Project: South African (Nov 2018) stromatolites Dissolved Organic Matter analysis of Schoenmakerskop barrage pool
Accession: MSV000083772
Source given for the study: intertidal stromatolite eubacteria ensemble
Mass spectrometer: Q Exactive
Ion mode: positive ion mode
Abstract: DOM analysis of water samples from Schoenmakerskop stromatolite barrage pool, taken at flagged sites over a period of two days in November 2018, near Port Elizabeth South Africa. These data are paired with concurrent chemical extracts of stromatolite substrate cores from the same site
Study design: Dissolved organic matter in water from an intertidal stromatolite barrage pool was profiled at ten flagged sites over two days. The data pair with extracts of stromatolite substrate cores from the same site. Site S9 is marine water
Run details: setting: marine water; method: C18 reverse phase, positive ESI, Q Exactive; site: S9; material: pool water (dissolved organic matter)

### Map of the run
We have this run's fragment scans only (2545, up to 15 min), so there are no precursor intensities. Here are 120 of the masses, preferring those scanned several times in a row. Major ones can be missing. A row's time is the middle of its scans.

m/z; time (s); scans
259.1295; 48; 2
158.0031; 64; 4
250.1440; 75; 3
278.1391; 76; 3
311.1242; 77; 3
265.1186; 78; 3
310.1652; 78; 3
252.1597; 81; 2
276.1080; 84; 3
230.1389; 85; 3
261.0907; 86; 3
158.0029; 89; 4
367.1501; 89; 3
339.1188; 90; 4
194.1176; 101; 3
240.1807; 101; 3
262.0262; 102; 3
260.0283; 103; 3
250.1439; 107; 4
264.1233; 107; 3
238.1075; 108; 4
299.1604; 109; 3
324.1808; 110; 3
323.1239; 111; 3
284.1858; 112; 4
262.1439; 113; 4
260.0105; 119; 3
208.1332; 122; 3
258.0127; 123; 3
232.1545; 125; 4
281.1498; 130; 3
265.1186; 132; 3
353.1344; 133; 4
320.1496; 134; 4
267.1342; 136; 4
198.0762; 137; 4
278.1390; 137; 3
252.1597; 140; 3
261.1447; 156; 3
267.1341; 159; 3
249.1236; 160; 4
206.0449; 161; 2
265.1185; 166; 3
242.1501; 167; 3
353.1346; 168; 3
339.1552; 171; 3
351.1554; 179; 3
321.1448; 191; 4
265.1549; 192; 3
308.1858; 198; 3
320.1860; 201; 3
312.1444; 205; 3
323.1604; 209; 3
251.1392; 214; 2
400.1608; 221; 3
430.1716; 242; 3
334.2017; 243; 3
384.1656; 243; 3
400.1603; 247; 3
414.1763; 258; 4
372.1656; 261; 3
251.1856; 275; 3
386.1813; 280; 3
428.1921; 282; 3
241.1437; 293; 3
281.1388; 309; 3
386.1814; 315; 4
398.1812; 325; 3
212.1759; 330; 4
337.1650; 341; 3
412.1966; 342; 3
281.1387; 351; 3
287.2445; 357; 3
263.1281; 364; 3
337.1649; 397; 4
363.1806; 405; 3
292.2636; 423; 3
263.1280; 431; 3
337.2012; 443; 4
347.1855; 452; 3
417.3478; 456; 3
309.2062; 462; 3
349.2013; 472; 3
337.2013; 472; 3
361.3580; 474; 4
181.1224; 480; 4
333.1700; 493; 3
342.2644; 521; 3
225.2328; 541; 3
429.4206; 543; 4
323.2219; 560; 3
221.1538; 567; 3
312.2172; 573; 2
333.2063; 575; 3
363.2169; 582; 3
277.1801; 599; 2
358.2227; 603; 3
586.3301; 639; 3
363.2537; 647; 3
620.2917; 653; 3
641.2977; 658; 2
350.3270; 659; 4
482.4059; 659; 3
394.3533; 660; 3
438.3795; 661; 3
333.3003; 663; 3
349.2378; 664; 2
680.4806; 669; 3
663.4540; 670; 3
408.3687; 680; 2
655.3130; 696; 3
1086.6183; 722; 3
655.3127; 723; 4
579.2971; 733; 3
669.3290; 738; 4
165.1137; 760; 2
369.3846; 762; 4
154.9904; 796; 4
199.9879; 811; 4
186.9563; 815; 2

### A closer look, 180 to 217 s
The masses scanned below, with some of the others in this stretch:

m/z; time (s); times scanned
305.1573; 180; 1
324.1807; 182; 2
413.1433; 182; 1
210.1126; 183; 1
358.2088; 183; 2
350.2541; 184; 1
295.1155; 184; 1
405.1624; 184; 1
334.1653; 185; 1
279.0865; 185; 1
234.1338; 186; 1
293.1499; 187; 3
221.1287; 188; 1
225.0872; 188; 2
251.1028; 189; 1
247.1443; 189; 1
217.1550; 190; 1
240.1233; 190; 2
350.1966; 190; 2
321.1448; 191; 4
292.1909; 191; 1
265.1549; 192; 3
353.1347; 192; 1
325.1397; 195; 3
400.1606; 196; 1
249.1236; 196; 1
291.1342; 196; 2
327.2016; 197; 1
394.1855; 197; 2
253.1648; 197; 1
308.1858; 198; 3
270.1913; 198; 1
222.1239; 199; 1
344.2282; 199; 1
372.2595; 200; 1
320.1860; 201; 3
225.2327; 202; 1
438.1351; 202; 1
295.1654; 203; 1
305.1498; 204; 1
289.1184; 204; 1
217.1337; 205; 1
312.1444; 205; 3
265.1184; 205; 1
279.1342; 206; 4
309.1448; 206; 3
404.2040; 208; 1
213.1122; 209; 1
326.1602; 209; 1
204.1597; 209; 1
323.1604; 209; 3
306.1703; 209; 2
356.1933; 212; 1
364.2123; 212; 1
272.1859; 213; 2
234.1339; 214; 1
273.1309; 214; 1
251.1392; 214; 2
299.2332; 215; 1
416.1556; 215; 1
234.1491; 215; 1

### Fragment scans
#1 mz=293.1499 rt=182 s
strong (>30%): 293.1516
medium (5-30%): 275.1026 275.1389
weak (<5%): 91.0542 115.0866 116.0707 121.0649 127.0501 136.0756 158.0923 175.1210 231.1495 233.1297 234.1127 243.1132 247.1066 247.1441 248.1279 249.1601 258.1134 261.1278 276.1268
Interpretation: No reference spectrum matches. No confident formula. Mass differences fit H2O to 275.1389, CO2 to 249.1601, CH2O2 to 247.1441, C2H4O2 to 233.1297. By mass alone: 158.0923 C6H12N3O2+, 136.0756 C8H10NO+, 127.0501 C5H7N2O2+, 121.0649 C8H9O+, 116.0707 C5H10NO2+, 115.0866 C5H11N2O+, 91.0542 C7H7+.

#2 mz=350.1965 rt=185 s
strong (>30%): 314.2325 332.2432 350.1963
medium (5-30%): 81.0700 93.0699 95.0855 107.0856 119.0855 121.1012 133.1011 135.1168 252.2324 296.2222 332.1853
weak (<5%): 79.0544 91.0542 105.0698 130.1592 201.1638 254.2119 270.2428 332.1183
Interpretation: Best ion formula, uncertain: C19H28NO5+. This spectrum alone may not be enough to confirm it.

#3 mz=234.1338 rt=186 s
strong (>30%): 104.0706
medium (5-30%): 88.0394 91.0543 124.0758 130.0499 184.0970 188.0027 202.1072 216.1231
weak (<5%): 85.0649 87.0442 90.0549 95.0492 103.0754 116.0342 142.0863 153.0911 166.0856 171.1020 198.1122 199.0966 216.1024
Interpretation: [M+H]+ of C10H19NO5; a weak lead is Methyl pantothenate, COC(=O)CCNC(=O)C(O)C(C)(C)CO or something close to it. Class: Carboxylic acids and derivatives.
Fragment ions:
- 85.0649: C5H9O+
- 87.0442: C4H7O2+
- 88.0394: C3H6NO2+
- 91.0543: C7H7+
- 104.0706: C4H10NO2+
- 116.0342: C4H6NO3+
- 124.0758: C7H10NO+
- 130.0499: C5H8NO3+
- 153.0911: C9H13O2+
- 184.0970: C9H14NO3+
- 198.1122: C10H16NO3+
- 202.1072: C9H16NO4+
- 216.1231: C10H18NO4+
Candidates for C10H19NO5 [M+H]+, with the chance of each:
- Methyl pantothenate, COC(=O)CCNC(=O)C(O)C(C)(C)CO, p=0.16
- not listed, p=0.84

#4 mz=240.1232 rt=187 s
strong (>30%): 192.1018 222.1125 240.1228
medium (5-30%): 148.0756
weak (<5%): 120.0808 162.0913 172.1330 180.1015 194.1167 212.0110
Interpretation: C12H18NO4+; most likely C12H17NO4 as [M+H]+. No structure assigned.
Fragment ions:
- 148.0756: C9H10NO+
- 180.1015: C10H14NO2+
- 192.1018: C11H14NO2+
- 222.1125: C12H16NO3+
- 240.1228: precursor

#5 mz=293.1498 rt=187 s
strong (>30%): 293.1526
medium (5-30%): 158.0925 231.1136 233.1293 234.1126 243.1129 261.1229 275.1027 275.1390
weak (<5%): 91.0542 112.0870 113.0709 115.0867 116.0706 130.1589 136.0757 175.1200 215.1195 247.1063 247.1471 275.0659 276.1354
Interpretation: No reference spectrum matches. Tentative formulas, best first: C15H21N2O4+ 0.90. The first would be C15H20N2O4 as [M+H]+. Under C15H21N2O4+: assigned ions: 275.1390 C15H19N2O3+, 261.1229 C14H17N2O3+, 243.1129 C14H15N2O2+, 234.1126 C13H16NO3+, 233.1293 C13H17N2O2+, 231.1136 C13H15N2O2+, 136.0757 C8H10NO+, 116.0706 C5H10NO2+, 115.0867 C5H11N2O+, 113.0709 C5H9N2O+, 91.0542 C7H7+. Mass differences fit H2O to 275.1390, CH4O to 261.1229, C2H4O2 to 233.1293.

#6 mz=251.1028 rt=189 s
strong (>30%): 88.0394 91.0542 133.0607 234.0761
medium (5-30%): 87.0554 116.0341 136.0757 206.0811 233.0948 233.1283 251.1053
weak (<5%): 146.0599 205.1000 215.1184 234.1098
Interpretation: [M+H]+ of C12H14N2O4; best candidate, uncertain: 4-amino-4-oxo-2-[(2-phenylacetyl)amino]butanoic acid, NC(=O)CC(NC(=O)Cc1ccccc1)C(=O)O. Class: Carboxylic acids and derivatives.
Fragment ions:
- 87.0554: C3H7N2O+
- 88.0394: C3H6NO2+
- 91.0542: C7H7+
- 116.0341: C4H6NO3+
- 133.0607: C4H9N2O3+
- 136.0757: C8H10NO+
- 206.0811: C11H12NO3+
- 234.0761: C12H12NO4+
- 251.1053: precursor
Candidates for C12H14N2O4 [M+H]+, with the chance of each:
- 4-amino-4-oxo-2-[(2-phenylacetyl)amino]butanoic acid, NC(=O)CC(NC(=O)Cc1ccccc1)C(=O)O, p=0.65
- not listed, p=0.35

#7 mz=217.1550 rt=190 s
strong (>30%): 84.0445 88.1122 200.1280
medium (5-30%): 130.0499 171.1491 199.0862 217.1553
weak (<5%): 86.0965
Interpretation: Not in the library, but it fragments like Theanine (CCNC(=O)CCC(N)C(=O)O) offset by +42.0470 = +C3H6. So [M+H]+ of C10H20N2O3. Treat the relationship as a lead only.
Fragment ions:
- 84.0445: C4H6NO+
- 88.1122: C5H14N+
- 130.0499: C5H8NO3+
- 171.1491: C9H19N2O+
- 200.1280: C10H18NO3+
- 217.1553: precursor

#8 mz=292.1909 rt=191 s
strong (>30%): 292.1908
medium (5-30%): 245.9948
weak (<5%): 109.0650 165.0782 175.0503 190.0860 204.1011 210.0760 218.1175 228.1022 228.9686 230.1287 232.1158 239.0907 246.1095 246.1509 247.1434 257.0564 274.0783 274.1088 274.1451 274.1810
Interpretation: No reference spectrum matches. No confident formula. Mass differences fit H2O to 274.1810. By mass alone: 109.0650 C7H9O+.

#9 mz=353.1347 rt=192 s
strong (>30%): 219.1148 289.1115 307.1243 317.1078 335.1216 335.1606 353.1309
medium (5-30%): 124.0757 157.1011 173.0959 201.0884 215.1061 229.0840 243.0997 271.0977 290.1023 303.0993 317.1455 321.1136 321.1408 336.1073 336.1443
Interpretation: Best ion formula, uncertain: C16H21N2O7+. This spectrum alone may not be enough to confirm it.

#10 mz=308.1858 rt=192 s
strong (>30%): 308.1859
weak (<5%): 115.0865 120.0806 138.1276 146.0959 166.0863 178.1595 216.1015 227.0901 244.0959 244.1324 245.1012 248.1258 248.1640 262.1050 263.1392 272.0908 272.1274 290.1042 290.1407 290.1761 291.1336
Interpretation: C17H26NO4+; most likely C17H25NO4 as [M+H]+. No structure assigned.

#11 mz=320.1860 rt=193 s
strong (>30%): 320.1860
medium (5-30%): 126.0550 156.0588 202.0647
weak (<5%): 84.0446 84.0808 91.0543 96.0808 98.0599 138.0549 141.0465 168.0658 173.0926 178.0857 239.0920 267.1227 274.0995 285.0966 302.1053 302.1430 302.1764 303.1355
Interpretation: Best ion formula, uncertain: C18H26NO4+.

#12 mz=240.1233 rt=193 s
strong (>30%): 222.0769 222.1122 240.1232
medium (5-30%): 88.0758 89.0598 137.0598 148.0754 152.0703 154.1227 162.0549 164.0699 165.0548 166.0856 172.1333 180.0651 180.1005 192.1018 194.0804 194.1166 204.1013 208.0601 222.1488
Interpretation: C12H18NO4+; most likely C12H17NO4 as [M+H]+. No structure assigned.
Fragment ions:
- 88.0758: C4H10NO+
- 89.0598: C4H9O2+
- 137.0598: C8H9O2+
- 148.0754: C9H10NO+
- 152.0703: C8H10NO2+
- 154.1227: C9H16NO+
- 162.0549: C9H8NO2+
- 164.0699: C9H10NO2+
- 165.0548: C9H9O3+
- 166.0856: C9H12NO2+
- 180.0651: C9H10NO3+
- 192.1018: C11H14NO2+
- 194.0804: C10H12NO3+
- 194.1166: C11H16NO2+
- 204.1013: C12H14NO2+
- 222.1122: C12H16NO3+
- 240.1232: precursor

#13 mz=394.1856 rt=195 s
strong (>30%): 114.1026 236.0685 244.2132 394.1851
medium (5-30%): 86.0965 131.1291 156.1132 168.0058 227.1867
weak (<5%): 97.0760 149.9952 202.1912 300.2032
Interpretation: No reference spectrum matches. No confident formula. By mass alone: 156.1132 C7H14N3O+, 131.1291 C5H15N4+, 114.1026 C5H12N3+, 86.0965 C5H12N+.

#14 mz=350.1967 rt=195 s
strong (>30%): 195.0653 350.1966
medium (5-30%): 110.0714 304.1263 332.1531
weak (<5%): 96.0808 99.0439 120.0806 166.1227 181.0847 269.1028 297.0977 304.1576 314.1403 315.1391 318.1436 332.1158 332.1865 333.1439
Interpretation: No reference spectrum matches. Tentative formulas, best first: C19H28NO5+ 0.64. The first would be C19H27NO5 as [M+H]+.

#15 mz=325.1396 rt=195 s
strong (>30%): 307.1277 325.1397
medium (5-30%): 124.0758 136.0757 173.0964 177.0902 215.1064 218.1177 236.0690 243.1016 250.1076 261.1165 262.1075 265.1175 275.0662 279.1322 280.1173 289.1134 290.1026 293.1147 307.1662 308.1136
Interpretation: Best ion formula, uncertain: C15H21N2O6+.
Fragment ions:
- 124.0758: C7H10NO+
- 136.0757: C8H10NO+
- 173.0964: C12H13O+
- 177.0902: C11H13O2+
- 215.1064: C14H15O2+
- 218.1177: C13H16NO2+
- 250.1076: C13H16NO4+
- 262.1075: C14H16NO4+
- 265.1175: C13H17N2O4+
- 280.1173: C14H18NO5+
- 290.1026: C15H16NO5+
- 308.1136: C15H18NO6+
- 325.1397: precursor

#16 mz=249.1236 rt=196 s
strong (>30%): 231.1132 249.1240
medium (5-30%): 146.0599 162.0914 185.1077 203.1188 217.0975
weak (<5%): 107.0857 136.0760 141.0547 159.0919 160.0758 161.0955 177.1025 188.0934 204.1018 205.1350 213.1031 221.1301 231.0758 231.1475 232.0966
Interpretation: C13H17N2O3+; most likely C13H16N2O3 as [M+H]+. No structure assigned. A better scan would help confirm this.
Fragment ions:
- 146.0599: C9H8NO+
- 160.0758: C10H10NO+
- 162.0914: C10H12NO+
- 177.1025: C10H13N2O+
- 185.1077: C12H13N2+
- 203.1188: C12H15N2O+
- 204.1018: C12H14NO2+
- 217.0975: C12H13N2O2+
- 231.1132: C13H15N2O2+
- 232.0966: C13H14NO3+
- 249.1240: precursor

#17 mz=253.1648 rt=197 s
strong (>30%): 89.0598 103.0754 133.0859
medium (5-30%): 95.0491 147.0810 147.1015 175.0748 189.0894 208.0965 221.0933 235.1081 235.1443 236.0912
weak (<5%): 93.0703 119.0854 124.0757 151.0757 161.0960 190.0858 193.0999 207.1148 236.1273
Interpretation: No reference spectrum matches. Tentative formulas, best first: C11H25O6+ 0.71. The first would be C11H24O6 as [M+H]+. Under C11H25O6+: assigned ions: 151.0757 C9H11O2+, 147.1015 C7H15O3+, 133.0859 C6H13O3+, 119.0854 C9H11+, 103.0754 C5H11O2+, 95.0491 C6H7O+, 89.0598 C4H9O2+.

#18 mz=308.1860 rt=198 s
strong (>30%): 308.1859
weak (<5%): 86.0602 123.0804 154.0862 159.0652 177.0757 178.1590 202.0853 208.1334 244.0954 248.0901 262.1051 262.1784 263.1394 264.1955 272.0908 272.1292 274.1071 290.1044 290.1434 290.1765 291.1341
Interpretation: The ion is C17H26NO4+. A better scan would help confirm this.

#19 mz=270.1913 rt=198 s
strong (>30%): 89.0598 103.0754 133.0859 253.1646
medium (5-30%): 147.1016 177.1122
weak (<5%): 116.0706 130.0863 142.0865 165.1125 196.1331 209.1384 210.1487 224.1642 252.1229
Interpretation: 2,5,8,11,14-Pentaoxahexadecan-16-ol, COCCOCCOCCOCCOCCO; C11H24O6, [M+NH4]+. No standard was run. Class: Organooxygen compounds.
Fragment ions:
- 89.0598: C4H9O2+
- 103.0754: C5H11O2+
- 133.0859: C6H13O3+
- 147.1016: C7H15O3+
- 177.1122: C8H17O4+
- 253.1646: C11H25O6+
Candidates for C11H24O6 [M+NH4]+, with the chance of each:
- 2,5,8,11,14-Pentaoxahexadecan-16-ol, COCCOCCOCCOCCOCCO, p=0.95
- not listed, p=0.05

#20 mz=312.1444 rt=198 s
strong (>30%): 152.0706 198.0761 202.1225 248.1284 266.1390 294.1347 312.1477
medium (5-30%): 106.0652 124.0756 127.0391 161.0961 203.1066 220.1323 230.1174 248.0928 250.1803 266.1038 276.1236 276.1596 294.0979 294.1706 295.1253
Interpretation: The ion is C15H22NO6+.
Fragment ions:
- 106.0652: C7H8N+
- 124.0756: C7H10NO+
- 127.0391: C6H7O3+
- 152.0706: C8H10NO2+
- 161.0961: C11H13O+
- 198.0761: C9H12NO4+
- 202.1225: C13H16NO+
- 203.1066: C13H15O2+
- 220.1323: C13H18NO2+
- 230.1174: C14H16NO2+
- 248.1284: C14H18NO3+
- 266.1390: C14H20NO4+
- 276.1236: C15H18NO4+
- 312.1477: precursor

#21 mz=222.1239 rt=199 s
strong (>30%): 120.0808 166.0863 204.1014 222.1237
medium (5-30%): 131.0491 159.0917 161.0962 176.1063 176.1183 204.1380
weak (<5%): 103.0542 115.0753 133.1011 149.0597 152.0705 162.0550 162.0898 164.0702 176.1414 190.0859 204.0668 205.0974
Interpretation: The ion is C11H16N3O2+. Class: Carboxylic acids and derivatives.
Fragment ions:
- 120.0808: C8H10N+
- 131.0491: C9H7O+
- 133.1011: C10H13+
- 149.0597: C9H9O2+
- 159.0917: C10H11N2+
- 166.0863: C9H12NO2+
- 176.1183: C10H14N3+
- 205.0974: C11H13N2O2+
- 222.1237: precursor

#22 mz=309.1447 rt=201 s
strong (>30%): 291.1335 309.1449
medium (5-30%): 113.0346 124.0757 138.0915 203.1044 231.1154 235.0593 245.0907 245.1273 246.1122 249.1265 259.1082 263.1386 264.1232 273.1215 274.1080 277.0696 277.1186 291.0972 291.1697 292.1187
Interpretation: C15H21N2O5+; most likely C15H20N2O5 as [M+H]+. No structure assigned.
Fragment ions:
- 113.0346: C4H5N2O2+
- 124.0757: C7H10NO+
- 138.0915: C8H12NO+
- 235.0593: C12H11O5+
- 246.1122: C14H16NO3+
- 259.1082: C14H15N2O3+
- 263.1386: C14H19N2O3+
- 264.1232: C14H18NO4+
- 274.1080: C15H16NO4+
- 277.1186: C14H17N2O4+
- 291.1335: C15H19N2O4+
- 292.1187: C15H18NO5+
- 309.1449: precursor

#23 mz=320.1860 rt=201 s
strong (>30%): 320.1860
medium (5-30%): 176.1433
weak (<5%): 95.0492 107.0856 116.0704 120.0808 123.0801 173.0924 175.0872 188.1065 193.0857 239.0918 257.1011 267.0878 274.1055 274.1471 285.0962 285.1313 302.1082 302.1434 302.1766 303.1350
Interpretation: C18H26NO4+; most likely C18H25NO4 as [M+H]+. No structure assigned.

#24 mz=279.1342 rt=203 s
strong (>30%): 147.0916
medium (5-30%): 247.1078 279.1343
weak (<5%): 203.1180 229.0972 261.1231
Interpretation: [M+H]+ of C14H18N2O4; best candidate, uncertain: alpha-ribazole, Cc1cc2ncn(C3OC(CO)C(O)C3O)c2cc1C. Class: Nucleoside and nucleotide analogues.
Fragment ions:
- 147.0916: C9H11N2+
- 203.1180: C12H15N2O+
- 247.1078: C13H15N2O3+
- 261.1231: C14H17N2O3+
- 279.1343: precursor
Candidates for C14H18N2O4 [M+H]+, with the chance of each:
- alpha-ribazole, Cc1cc2ncn(C3OC(CO)C(O)C3O)c2cc1C, p=0.70
- not listed, p=0.30

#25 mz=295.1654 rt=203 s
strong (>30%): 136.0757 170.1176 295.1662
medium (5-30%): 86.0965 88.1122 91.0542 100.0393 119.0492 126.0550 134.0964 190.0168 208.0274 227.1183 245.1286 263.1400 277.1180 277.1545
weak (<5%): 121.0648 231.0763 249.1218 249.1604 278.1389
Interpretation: C15H23N2O4+; most likely C15H22N2O4 as [M+H]+. No structure assigned. Class: Carboxylic acids and derivatives.
Fragment ions:
- 86.0965: C5H12N+
- 88.1122: C5H14N+
- 91.0542: C7H7+
- 100.0393: C4H6NO2+
- 119.0492: C8H7O+
- 126.0550: C6H8NO2+
- 134.0964: C9H12N+
- 136.0757: C8H10NO+
- 170.1176: C9H16NO2+
- 227.1183: C14H15N2O+
- 245.1286: C14H17N2O2+
- 263.1400: C14H19N2O3+
- 277.1545: C15H21N2O3+
- 295.1662: precursor
Candidates for C15H22N2O4 [M+H]+, with the chance of each:
- H-Tyr-Ile-OH, CCC(C)C(NC(=O)C(N)Cc1ccc(O)cc1)C(=O)O, p=0.08
- H-Tyr-Leu-OH, CC(C)CC(NC(=O)C(N)Cc1ccc(O)cc1)C(=O)O, p=0.04
- not listed, p=0.88

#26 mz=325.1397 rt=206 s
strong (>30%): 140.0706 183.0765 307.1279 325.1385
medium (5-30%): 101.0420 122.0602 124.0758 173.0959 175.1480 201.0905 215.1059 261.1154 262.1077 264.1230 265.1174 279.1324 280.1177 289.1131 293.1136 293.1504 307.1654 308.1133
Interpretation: The ion is C15H21N2O6+. A better scan would help confirm this.
Fragment ions:
- 122.0602: C7H8NO+
- 124.0758: C7H10NO+
- 140.0706: C7H10NO2+
- 173.0959: C12H13O+
- 175.1480: C13H19+
- 183.0765: C8H11N2O3+
- 201.0905: C13H13O2+
- 215.1059: C14H15O2+
- 262.1077: C14H16NO4+
- 264.1230: C14H18NO4+
- 265.1174: C13H17N2O4+
- 280.1177: C14H18NO5+
- 293.1136: C14H17N2O5+
- 307.1279: C15H19N2O5+
- 308.1133: C15H18NO6+
- 325.1385: precursor

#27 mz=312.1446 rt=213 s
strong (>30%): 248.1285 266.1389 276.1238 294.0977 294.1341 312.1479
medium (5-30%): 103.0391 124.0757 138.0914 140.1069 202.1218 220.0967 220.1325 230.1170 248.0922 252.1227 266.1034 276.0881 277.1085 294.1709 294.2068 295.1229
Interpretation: C15H22NO6+; most likely C15H21NO6 as [M+H]+. No structure assigned.
Fragment ions:
- 103.0391: C4H7O3+
- 124.0757: C7H10NO+
- 138.0914: C8H12NO+
- 140.1069: C8H14NO+
- 202.1218: C13H16NO+
- 220.0967: C12H14NO3+
- 220.1325: C13H18NO2+
- 230.1170: C14H16NO2+
- 248.0922: C13H14NO4+
- 248.1285: C14H18NO3+
- 252.1227: C13H18NO4+
- 266.1389: C14H20NO4+
- 276.1238: C15H18NO4+
- 294.1341: C15H20NO5+
- 312.1479: precursor

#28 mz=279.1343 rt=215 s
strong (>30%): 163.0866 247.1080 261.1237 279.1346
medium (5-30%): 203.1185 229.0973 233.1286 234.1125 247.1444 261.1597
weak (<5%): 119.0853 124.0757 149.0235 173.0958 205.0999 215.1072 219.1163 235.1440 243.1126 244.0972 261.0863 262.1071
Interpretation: Best ion formula, uncertain: C14H19N2O4+.
Fragment ions:
- 119.0853: C9H11+
- 124.0757: C7H10NO+
- 149.0235: C8H5O3+
- 163.0866: C9H11N2O+
- 173.0958: C12H13O+
- 203.1185: C12H15N2O+
- 229.0973: C13H13N2O2+
- 233.1286: C13H17N2O2+
- 234.1125: C13H16NO3+
- 235.1440: C13H19N2O2+
- 243.1126: C14H15N2O2+
- 244.0972: C14H14NO3+
- 247.1080: C13H15N2O3+
- 261.1237: C14H17N2O3+
- 262.1071: C14H16NO4+
- 279.1346: precursor

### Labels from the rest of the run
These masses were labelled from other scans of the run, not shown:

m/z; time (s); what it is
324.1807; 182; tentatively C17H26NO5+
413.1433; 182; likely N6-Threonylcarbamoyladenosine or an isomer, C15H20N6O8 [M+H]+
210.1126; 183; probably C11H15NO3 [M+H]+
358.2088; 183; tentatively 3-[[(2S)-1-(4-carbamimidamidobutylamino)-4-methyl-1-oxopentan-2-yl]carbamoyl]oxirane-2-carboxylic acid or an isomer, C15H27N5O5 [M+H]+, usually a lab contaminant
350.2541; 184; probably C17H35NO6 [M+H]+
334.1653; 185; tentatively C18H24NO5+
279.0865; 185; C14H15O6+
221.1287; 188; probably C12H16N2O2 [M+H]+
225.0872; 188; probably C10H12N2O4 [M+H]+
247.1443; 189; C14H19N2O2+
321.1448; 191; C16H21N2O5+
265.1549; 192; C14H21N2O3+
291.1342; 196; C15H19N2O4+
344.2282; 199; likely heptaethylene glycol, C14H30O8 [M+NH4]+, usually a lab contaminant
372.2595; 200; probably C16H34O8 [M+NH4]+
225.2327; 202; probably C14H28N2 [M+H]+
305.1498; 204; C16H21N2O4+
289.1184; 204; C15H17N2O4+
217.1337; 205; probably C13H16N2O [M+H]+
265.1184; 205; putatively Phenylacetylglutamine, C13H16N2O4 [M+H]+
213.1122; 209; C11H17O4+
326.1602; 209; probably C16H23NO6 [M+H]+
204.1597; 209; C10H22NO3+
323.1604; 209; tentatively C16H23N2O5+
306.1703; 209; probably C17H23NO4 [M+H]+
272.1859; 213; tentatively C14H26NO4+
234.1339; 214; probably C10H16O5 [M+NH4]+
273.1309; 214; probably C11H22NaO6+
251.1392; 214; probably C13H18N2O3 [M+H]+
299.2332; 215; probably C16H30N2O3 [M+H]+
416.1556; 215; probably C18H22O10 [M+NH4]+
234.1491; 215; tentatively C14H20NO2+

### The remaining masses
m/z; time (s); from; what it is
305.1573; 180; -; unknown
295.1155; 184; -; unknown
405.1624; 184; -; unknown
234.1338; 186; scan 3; tentatively Methyl pantothenate or an isomer, C10H19NO5 [M+H]+
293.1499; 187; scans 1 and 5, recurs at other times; unknown (perhaps background, or a peak's tail)
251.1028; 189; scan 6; tentatively 4-amino-4-oxo-2-[(2-phenylacetyl)amino]butanoic acid, C12H14N2O4 [M+H]+
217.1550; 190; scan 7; probably C10H20N2O3 [M+H]+
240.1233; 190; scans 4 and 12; probably C12H17NO4 [M+H]+
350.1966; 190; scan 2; tentatively C19H28NO5+
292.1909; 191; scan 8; unknown
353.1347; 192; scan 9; tentatively C16H21N2O7+
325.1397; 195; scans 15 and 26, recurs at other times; tentatively C15H21N2O6+ (perhaps background, or a peak's tail)
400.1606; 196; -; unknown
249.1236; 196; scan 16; probably C13H16N2O3 [M+H]+
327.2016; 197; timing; probably [M+H]+ of the molecule that gives 344.2282 (likely heptaethylene glycol), usually a lab contaminant
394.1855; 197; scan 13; unknown
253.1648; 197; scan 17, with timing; probably [M+H]+ of the molecule that gives 270.1913 (2,5,8,11,14-Pentaoxahexadecan-16-ol), usually a lab contaminant
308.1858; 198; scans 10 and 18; probably C17H25NO4 [M+H]+
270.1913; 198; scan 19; 2,5,8,11,14-Pentaoxahexadecan-16-ol, C11H24O6 [M+NH4]+, usually a lab contaminant
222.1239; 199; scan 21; C11H16N3O2+
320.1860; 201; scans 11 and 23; probably C18H25NO4 [M+H]+
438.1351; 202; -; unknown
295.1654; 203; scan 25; probably C15H22N2O4 [M+H]+
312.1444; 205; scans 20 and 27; probably C15H21NO6 [M+H]+
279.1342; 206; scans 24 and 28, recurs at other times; tentatively alpha-ribazole, C14H18N2O4 [M+H]+ (perhaps background, or a peak's tail)
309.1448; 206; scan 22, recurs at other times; probably C15H20N2O5 [M+H]+ (perhaps background, or a peak's tail)
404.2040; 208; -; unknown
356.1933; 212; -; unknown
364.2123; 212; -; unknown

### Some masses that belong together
- At 198 s, 2 masses probably come from one molecule, 2,5,8,11,14-Pentaoxahexadecan-16-ol (C11H24O6), usually a lab contaminant: 270.1913 [M+NH4]+ and 253.1648 [M+H]+.
- At 199 s, 2 masses probably come from one molecule, likely heptaethylene glycol (C14H30O8), usually a lab contaminant: 344.2282 [M+NH4]+ and 327.2016 [M+H]+.